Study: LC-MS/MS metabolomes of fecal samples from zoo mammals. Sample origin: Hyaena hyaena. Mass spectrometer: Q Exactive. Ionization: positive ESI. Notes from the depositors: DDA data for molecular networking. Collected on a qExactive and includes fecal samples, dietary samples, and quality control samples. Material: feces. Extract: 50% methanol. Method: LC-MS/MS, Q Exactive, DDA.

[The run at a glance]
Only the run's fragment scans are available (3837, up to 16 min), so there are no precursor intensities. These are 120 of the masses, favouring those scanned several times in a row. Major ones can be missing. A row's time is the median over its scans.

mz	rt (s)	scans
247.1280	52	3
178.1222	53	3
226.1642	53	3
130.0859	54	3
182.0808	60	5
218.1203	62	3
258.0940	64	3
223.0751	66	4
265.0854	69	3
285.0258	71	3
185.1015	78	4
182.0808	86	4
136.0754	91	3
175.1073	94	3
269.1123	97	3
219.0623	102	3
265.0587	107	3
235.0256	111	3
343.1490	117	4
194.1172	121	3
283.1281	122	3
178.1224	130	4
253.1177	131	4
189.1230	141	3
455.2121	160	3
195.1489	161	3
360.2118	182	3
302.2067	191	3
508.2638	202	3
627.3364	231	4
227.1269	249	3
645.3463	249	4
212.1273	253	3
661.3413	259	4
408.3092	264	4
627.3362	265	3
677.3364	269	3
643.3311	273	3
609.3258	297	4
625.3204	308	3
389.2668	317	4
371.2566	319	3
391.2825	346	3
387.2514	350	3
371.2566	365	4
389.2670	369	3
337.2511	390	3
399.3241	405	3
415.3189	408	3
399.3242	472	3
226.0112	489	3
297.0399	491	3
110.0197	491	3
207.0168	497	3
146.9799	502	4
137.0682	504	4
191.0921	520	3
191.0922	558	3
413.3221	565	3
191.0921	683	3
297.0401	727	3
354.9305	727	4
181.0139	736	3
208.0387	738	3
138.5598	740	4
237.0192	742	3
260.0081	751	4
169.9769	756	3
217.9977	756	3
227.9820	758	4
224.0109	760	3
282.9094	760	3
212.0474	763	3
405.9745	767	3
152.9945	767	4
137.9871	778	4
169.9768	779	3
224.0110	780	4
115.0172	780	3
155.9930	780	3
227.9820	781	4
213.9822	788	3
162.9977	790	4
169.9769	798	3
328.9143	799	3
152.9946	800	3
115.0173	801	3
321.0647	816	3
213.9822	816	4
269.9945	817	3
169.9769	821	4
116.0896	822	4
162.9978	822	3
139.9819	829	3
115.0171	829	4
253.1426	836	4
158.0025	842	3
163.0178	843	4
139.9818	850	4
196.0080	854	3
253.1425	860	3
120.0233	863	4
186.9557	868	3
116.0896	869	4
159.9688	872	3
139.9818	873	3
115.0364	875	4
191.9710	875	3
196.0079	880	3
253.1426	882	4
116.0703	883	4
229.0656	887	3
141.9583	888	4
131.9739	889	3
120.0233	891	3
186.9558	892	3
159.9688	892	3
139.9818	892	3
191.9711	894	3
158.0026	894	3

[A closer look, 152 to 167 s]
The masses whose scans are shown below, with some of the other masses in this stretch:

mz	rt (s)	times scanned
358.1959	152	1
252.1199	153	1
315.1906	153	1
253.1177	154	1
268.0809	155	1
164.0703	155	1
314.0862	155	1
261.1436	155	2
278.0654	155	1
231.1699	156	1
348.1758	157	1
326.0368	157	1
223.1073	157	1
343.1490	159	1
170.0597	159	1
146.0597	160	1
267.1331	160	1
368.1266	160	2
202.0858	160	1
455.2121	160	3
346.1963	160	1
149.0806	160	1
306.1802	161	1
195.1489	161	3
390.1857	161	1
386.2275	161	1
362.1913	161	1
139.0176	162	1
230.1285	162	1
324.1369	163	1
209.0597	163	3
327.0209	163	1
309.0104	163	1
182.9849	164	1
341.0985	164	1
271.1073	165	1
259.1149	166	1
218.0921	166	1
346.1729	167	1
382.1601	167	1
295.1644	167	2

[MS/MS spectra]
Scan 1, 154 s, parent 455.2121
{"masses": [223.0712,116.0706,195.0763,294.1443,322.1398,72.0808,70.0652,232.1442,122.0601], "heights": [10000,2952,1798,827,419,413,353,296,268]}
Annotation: Tentative composition C20H31N4O8+. Another ion of the same compound would help confirm this.
Peak formulas, by exact mass: m/z 72.0808 C4H10N+; m/z 116.0706 C5H10NO2+; m/z 195.0763 C9H11N2O3+; m/z 223.0712 C10H11N2O4+; m/z 294.1443 C14H20N3O4+; m/z 322.1398 C15H20N3O5+

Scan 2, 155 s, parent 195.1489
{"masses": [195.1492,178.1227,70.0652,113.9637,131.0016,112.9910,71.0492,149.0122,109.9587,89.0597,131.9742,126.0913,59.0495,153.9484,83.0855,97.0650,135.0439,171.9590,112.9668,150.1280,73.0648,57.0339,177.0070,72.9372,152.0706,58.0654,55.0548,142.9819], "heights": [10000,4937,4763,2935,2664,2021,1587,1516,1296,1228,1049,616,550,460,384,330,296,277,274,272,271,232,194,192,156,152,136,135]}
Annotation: Tentative composition C11H19N2O+. This spectrum alone may not be enough to confirm it.

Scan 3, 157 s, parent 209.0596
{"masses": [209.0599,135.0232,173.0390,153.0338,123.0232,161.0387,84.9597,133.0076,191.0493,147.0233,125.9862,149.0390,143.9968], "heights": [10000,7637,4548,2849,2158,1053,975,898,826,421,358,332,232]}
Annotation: Tentative composition C14H9O2+. A better scan would help confirm this.

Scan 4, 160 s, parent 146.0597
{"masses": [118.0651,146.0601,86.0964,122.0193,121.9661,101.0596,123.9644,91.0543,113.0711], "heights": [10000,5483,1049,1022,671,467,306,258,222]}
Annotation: Ion formula C9H8NO+; adduct and structure open. A better scan would help confirm this.
Peak formulas, by exact mass: m/z 118.0651 C8H8N+ loss of CO; m/z 146.0601 precursor

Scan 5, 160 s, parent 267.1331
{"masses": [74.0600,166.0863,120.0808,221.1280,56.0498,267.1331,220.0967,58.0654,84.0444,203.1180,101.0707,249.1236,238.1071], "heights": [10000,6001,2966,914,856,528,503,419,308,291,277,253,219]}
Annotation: Putatively H-Thr-Phe-OH (C13H18N2O4, [M+H]+): CC(O)C(N)C(=O)NC(Cc1ccccc1)C(=O)O. Belongs to Organic acids and derivatives / Carboxylic acids and derivatives.
Peak formulas, by exact mass: m/z 56.0498 C3H6N+; m/z 58.0654 C3H8N+; m/z 74.0600 C3H8NO+; m/z 84.0444 C4H6NO+; m/z 101.0707 C4H9N2O+; m/z 120.0808 C8H10N+ phenylalanine immonium; m/z 166.0863 C9H12NO2+ from *NC(Cc1ccccc1)C(=O)O; m/z 203.1180 C12H15N2O+ loss of CH2O2 + H2O; m/z 221.1280 C12H17N2O2+ loss of CH2O2; m/z 249.1236 C13H17N2O3+ loss of H2O; m/z 267.1331 precursor

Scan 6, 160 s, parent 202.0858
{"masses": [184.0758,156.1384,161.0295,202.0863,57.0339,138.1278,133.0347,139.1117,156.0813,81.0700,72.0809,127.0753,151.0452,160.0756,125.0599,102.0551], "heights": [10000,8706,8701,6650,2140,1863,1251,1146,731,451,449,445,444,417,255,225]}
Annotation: Precursor loses H2O to 184.0758. By mass alone: 156.0813 C11H10N+, 139.1117 C9H15O+, 57.0339 C3H5O+. Formula: undetermined. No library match.

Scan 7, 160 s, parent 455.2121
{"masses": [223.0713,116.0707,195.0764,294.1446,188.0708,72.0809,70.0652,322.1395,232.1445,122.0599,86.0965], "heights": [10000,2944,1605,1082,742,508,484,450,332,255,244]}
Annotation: Tentative composition C20H31N4O8+. Another ion of the same compound would help confirm this.
Peak formulas, by exact mass: m/z 70.0652 C4H8N+; m/z 72.0809 C4H10N+; m/z 116.0707 C5H10NO2+; m/z 188.0708 C11H10NO2+; m/z 195.0764 C9H11N2O3+; m/z 223.0713 C10H11N2O4+; m/z 294.1446 C14H20N3O4+; m/z 322.1395 C15H20N3O5+

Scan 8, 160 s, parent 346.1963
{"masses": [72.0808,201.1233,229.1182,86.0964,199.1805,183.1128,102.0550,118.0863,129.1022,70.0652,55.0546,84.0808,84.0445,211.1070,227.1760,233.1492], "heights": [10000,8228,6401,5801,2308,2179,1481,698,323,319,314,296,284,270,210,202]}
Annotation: Likely formula C15H27N3O6 ([M+H]+, ion C15H28N3O6+).
Peak formulas, by exact mass: m/z 72.0808 C4H10N+; m/z 86.0964 C5H12N+; m/z 102.0550 C4H8NO2+; m/z 118.0863 C5H12NO2+; m/z 183.1128 C9H15N2O2+; m/z 199.1805 C11H23N2O+; m/z 201.1233 C9H17N2O3+; m/z 229.1182 C10H17N2O4+

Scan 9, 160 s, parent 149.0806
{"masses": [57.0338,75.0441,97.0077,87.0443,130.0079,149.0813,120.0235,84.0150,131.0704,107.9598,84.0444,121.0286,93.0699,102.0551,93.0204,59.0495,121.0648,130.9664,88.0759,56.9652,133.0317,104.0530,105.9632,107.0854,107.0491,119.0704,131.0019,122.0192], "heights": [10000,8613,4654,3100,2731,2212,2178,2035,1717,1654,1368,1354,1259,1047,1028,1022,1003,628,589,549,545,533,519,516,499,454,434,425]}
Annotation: Ion formula C6H13O4+; adduct and structure open.
Peak formulas, by exact mass: m/z 57.0338 C3H5O+ loss of C3H8O3; m/z 59.0495 C3H7O+ loss of C3H6O3; m/z 75.0441 C3H7O2+ loss of C3H6O2; m/z 87.0443 C4H7O2+ loss of C2H6O2; m/z 119.0704 C5H11O3+ loss of CH2O; m/z 131.0704 C6H11O3+ loss of H2O; m/z 149.0813 precursor

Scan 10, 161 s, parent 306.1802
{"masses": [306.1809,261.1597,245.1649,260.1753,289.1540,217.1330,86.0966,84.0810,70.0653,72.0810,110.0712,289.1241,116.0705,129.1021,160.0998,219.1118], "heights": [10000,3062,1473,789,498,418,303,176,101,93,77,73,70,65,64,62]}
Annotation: Ion formula C16H24N3O3+; adduct and structure open.
Peak formulas, by exact mass: m/z 84.0810 C5H10N+; m/z 86.0966 C5H12N+; m/z 217.1330 C13H17N2O+ loss of C3H7NO2; m/z 245.1649 C15H21N2O+ loss of CH3NO2; m/z 260.1753 C15H22N3O+ loss of CH2O2; m/z 261.1597 C15H21N2O2+ loss of CH3NO; m/z 289.1540 C16H21N2O3+ loss of NH3; m/z 306.1809 precursor

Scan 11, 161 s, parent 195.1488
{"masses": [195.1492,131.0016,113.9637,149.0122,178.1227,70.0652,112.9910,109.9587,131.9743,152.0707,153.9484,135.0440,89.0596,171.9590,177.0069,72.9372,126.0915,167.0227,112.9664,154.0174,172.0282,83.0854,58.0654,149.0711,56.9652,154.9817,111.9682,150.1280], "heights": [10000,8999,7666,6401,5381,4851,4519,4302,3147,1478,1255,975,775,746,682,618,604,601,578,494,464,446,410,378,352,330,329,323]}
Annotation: Tentative composition C11H19N2O+. This spectrum alone may not be enough to confirm it. Some main peaks are unassigned, so the spectrum may be mixed.

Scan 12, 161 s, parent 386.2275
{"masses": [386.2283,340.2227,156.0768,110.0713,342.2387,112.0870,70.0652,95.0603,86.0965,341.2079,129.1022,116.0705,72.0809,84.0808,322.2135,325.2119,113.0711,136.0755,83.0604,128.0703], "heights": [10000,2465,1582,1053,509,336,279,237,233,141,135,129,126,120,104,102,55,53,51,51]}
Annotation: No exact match. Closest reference: a known compound, CCCCCC(C)NC(Cc1cnc[nH]1)C(=O)O ([M+H]+ 254.1863), shifted by +132.0423 (+C5H8O4). Ion C18H32N3O6+, neutral C18H31N3O6. The formula is firmer than the structure.
Peak formulas, by exact mass: m/z 83.0604 C4H7N2+; m/z 95.0603 C5H7N2+; m/z 110.0713 C5H8N3+; m/z 112.0870 C5H10N3+; m/z 156.0768 C6H10N3O2+; m/z 340.2227 C17H30N3O4+ loss of CH2O2; m/z 342.2387 C17H32N3O4+ loss of CO2; m/z 386.2283 precursor

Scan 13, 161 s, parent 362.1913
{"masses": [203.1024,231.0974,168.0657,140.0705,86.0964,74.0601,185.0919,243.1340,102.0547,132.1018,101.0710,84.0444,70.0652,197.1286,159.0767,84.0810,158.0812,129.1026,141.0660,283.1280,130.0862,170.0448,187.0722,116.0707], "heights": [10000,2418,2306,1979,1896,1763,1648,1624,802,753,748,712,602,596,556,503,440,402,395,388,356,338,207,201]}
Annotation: Likely formula C15H27N3O7 ([M+H]+, ion C15H28N3O7+).
Peak formulas, by exact mass: m/z 70.0652 C4H8N+; m/z 74.0601 C3H8NO+; m/z 84.0444 C4H6NO+; m/z 84.0810 C5H10N+; m/z 86.0964 C5H12N+; m/z 101.0710 C4H9N2O+; m/z 102.0547 C4H8NO2+; m/z 129.1026 C6H13N2O+; m/z 132.1018 C6H14NO2+; m/z 140.0705 C7H10NO2+; m/z 158.0812 C7H12NO3+; m/z 159.0767 C6H11N2O3+; m/z 168.0657 C8H10NO3+; m/z 185.0919 C8H13N2O3+; m/z 197.1286 C10H17N2O2+; m/z 203.1024 C8H15N2O4+; m/z 231.0974 C9H15N2O5+; m/z 243.1340 C11H19N2O4+
Structure candidates for C15H27N3O7 [M+H]+, most likely first: Thr-Glu-Leu, CC(C)CC(NC(=O)C(CCC(=O)O)NC(=O)C(N)C(C)O)C(=O)O, p=0.07; Thr-Glu-Ile, CCC(C)C(NC(=O)C(CCC(=O)O)NC(=O)C(N)C(C)O)C(=O)O, p=0.04; other, p=0.89

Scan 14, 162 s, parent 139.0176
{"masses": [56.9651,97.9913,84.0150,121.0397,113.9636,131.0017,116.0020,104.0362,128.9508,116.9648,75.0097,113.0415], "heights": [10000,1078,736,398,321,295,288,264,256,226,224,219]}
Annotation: Probably not a sample metabolite as such: calcium adduct ion, CaC4H7N2O+.

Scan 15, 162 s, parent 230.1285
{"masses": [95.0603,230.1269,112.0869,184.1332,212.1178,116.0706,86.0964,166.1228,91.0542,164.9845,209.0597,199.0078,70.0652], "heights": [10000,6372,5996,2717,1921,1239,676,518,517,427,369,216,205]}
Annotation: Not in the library, but it fragments like FA 9:4 amide of histamine offset by -14.0157 = -CH2. Likely C13H15N3O, observed as [M+H]+. The link is tentative.
Peak formulas, by exact mass: m/z 70.0652 C4H8N+; m/z 86.0964 C5H12N+; m/z 91.0542 C7H7+; m/z 95.0603 C5H7N2+; m/z 112.0869 C5H10N3+; m/z 212.1178 C13H14N3+ loss of H2O; m/z 230.1269 precursor

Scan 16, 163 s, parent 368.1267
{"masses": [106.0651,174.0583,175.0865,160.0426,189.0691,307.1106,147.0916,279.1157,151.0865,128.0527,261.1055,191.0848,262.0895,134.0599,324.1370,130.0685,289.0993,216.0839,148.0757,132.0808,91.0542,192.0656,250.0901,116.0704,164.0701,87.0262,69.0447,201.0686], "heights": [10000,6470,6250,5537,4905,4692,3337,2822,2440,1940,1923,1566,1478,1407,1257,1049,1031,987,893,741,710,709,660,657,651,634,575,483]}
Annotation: Tentatively CC1(C)SC(C(NC(=O)C(N)c2ccccc2)C(=O)O)NC1C(=O)O or a related isomer (C16H21N3O5S, [M+H]+). Likely class: Carboxylic acids and derivatives.
Peak formulas, by exact mass: m/z 69.0447 C3H5N2+; m/z 87.0262 C4H7S+; m/z 91.0542 C7H7+; m/z 106.0651 C7H8N+; m/z 116.0704 C5H10NO2+; m/z 128.0527 C6H10NS+; m/z 130.0685 C6H12NS+; m/z 132.0808 C9H10N+; m/z 134.0599 C8H8NO+; m/z 147.0916 C9H11N2+; m/z 148.0757 C9H10NO+; m/z 151.0865 C8H11N2O+; m/z 160.0426 C6H10NO2S+; m/z 164.0701 C9H10NO2+; m/z 174.0583 C7H12NO2S+; m/z 175.0865 C10H11N2O+; m/z 192.0656 C10H10NO3+; m/z 201.0686 C8H13N2O2S+; m/z 216.0839 C13H14NS+; m/z 250.0901 C13H16NO2S+; m/z 261.1055 C14H17N2OS+; m/z 262.0895 C14H16NO2S+; m/z 279.1157 C14H19N2O2S+ loss of C2H3NO3; m/z 307.1106 C15H19N2O3S+ loss of CH3NO2; m/z 324.1370 C15H22N3O3S+ loss of CO2

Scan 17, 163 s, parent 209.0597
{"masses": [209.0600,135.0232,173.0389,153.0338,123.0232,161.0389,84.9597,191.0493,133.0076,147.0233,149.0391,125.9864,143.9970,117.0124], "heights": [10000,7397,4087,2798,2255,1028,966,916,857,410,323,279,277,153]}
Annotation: Precursor loses H2O to 191.0493, 2 H2O to 173.0389. Tentative formulas, best first: C14H9O2+, score 0.78. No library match.

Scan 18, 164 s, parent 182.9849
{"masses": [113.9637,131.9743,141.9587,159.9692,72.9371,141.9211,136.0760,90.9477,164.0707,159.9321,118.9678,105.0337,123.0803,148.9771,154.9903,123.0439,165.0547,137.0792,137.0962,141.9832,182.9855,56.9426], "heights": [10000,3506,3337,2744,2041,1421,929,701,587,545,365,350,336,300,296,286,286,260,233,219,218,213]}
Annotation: Reads as inorganic or metal-containing ion.

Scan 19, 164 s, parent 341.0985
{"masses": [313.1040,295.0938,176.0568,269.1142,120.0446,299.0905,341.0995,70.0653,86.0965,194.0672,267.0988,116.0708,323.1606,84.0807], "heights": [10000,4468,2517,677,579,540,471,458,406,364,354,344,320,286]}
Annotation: Tentatively Nc1nc2ncc(CN(C=O)c3ccc(C(=O)O)cc3)nc2c(=O)[nH]1 (C15H12N6O4, [M+H]+).
Peak formulas, by exact mass: m/z 120.0446 C7H6NO+; m/z 176.0568 C7H6N5O+; m/z 269.1142 C13H13N6O+ loss of C2O3; m/z 295.0938 C14H11N6O2+ loss of CH2O2; m/z 313.1040 C14H13N6O3+ loss of CO; m/z 341.0995 precursor
Structure candidates for C15H12N6O4 [M+H]+, most likely first: Nc1nc2ncc(CN(C=O)c3ccc(C(=O)O)cc3)nc2c(=O)[nH]1, p=0.55; Nc1nc2ncc(CNc3ccc(C(=O)C(=O)O)cc3)nc2c(=O)[nH]1, p=0.05; other, p=0.40

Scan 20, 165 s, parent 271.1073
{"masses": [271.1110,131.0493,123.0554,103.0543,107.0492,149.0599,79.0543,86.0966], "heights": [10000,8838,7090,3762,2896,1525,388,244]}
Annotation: Tentative formulas, best first: C15H15N2O3+, score 0.82. Top candidate: [M+H]+ of C15H14N2O3. Assuming C15H15N2O3+: assigned ions: 149.0599 C9H9O2+, 131.0493 C9H7O+, 123.0554 C6H7N2O+, 107.0492 C7H7O+, 103.0543 C8H7+, 79.0543 C6H7+. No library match.

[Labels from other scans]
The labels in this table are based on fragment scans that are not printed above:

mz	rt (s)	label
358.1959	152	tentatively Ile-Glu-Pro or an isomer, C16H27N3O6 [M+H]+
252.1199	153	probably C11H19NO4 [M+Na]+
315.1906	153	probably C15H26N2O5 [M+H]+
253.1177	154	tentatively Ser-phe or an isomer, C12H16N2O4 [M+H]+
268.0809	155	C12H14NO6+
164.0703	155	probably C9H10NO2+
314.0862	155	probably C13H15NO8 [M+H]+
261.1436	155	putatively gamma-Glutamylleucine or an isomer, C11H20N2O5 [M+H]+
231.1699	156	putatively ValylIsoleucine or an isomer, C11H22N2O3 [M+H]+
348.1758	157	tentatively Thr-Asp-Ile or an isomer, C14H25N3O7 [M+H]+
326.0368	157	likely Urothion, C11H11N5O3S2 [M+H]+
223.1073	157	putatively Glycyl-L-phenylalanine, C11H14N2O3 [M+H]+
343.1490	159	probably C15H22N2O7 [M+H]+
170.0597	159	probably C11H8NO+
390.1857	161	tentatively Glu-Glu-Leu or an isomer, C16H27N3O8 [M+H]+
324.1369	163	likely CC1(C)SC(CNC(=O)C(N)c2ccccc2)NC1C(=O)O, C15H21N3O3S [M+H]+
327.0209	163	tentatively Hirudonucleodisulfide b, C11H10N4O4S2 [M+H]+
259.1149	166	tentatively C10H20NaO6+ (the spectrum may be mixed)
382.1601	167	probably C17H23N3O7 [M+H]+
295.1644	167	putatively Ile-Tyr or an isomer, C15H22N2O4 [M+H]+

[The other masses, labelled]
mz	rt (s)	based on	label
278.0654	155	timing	probably [M+H-2H2O]+ of the molecule that gives 314.0862 (C13H15NO8)
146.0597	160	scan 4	probably C9H8NO+
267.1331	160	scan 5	putatively H-Thr-Phe-OH, C13H18N2O4 [M+H]+
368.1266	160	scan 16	tentatively CC1(C)SC(C(NC(=O)C(N)c2ccccc2)C(=O)O)NC1C(=O)O or an isomer, C16H21N3O5S [M+H]+
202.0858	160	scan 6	unknown
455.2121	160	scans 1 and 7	tentatively C20H31N4O8+
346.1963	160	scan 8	probably C15H27N3O6 [M+H]+
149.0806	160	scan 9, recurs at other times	C6H13O4+ (perhaps background, or a peak's tail)
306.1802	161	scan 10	C16H24N3O3+
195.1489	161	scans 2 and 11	tentatively C11H19N2O+
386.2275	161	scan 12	probably C18H31N3O6 [M+H]+
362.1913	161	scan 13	probably C15H27N3O7 [M+H]+
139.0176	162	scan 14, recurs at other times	probably a calcium adduct ion (perhaps background, or a peak's tail)
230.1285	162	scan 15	probably C13H15N3O [M+H]+
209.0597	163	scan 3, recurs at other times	tentatively C14H9O2+ (perhaps background, or a peak's tail)
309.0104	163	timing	probably [M+H-H2O]+ of the molecule that gives 327.0209 (tentatively Hirudonucleodisulfide b)
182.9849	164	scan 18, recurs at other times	probably an inorganic or metal-containing ion (perhaps background, or a peak's tail)
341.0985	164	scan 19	tentatively Nc1nc2ncc(CN(C=O)c3ccc(C(=O)O)cc3)nc2c(=O)[nH]1, C15H12N6O4 [M+H]+
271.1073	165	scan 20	unknown
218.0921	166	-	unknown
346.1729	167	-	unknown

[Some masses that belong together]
- At 155 s, 2 masses probably come from one molecule, C13H15NO8: 314.0862 [M+H]+ and 278.0654 [M+H-2H2O]+.
- At 163 s, 2 masses probably come from one molecule, tentatively Hirudonucleodisulfide b (C11H10N4O4S2): 327.0209 [M+H]+ and 309.0104 [M+H-H2O]+.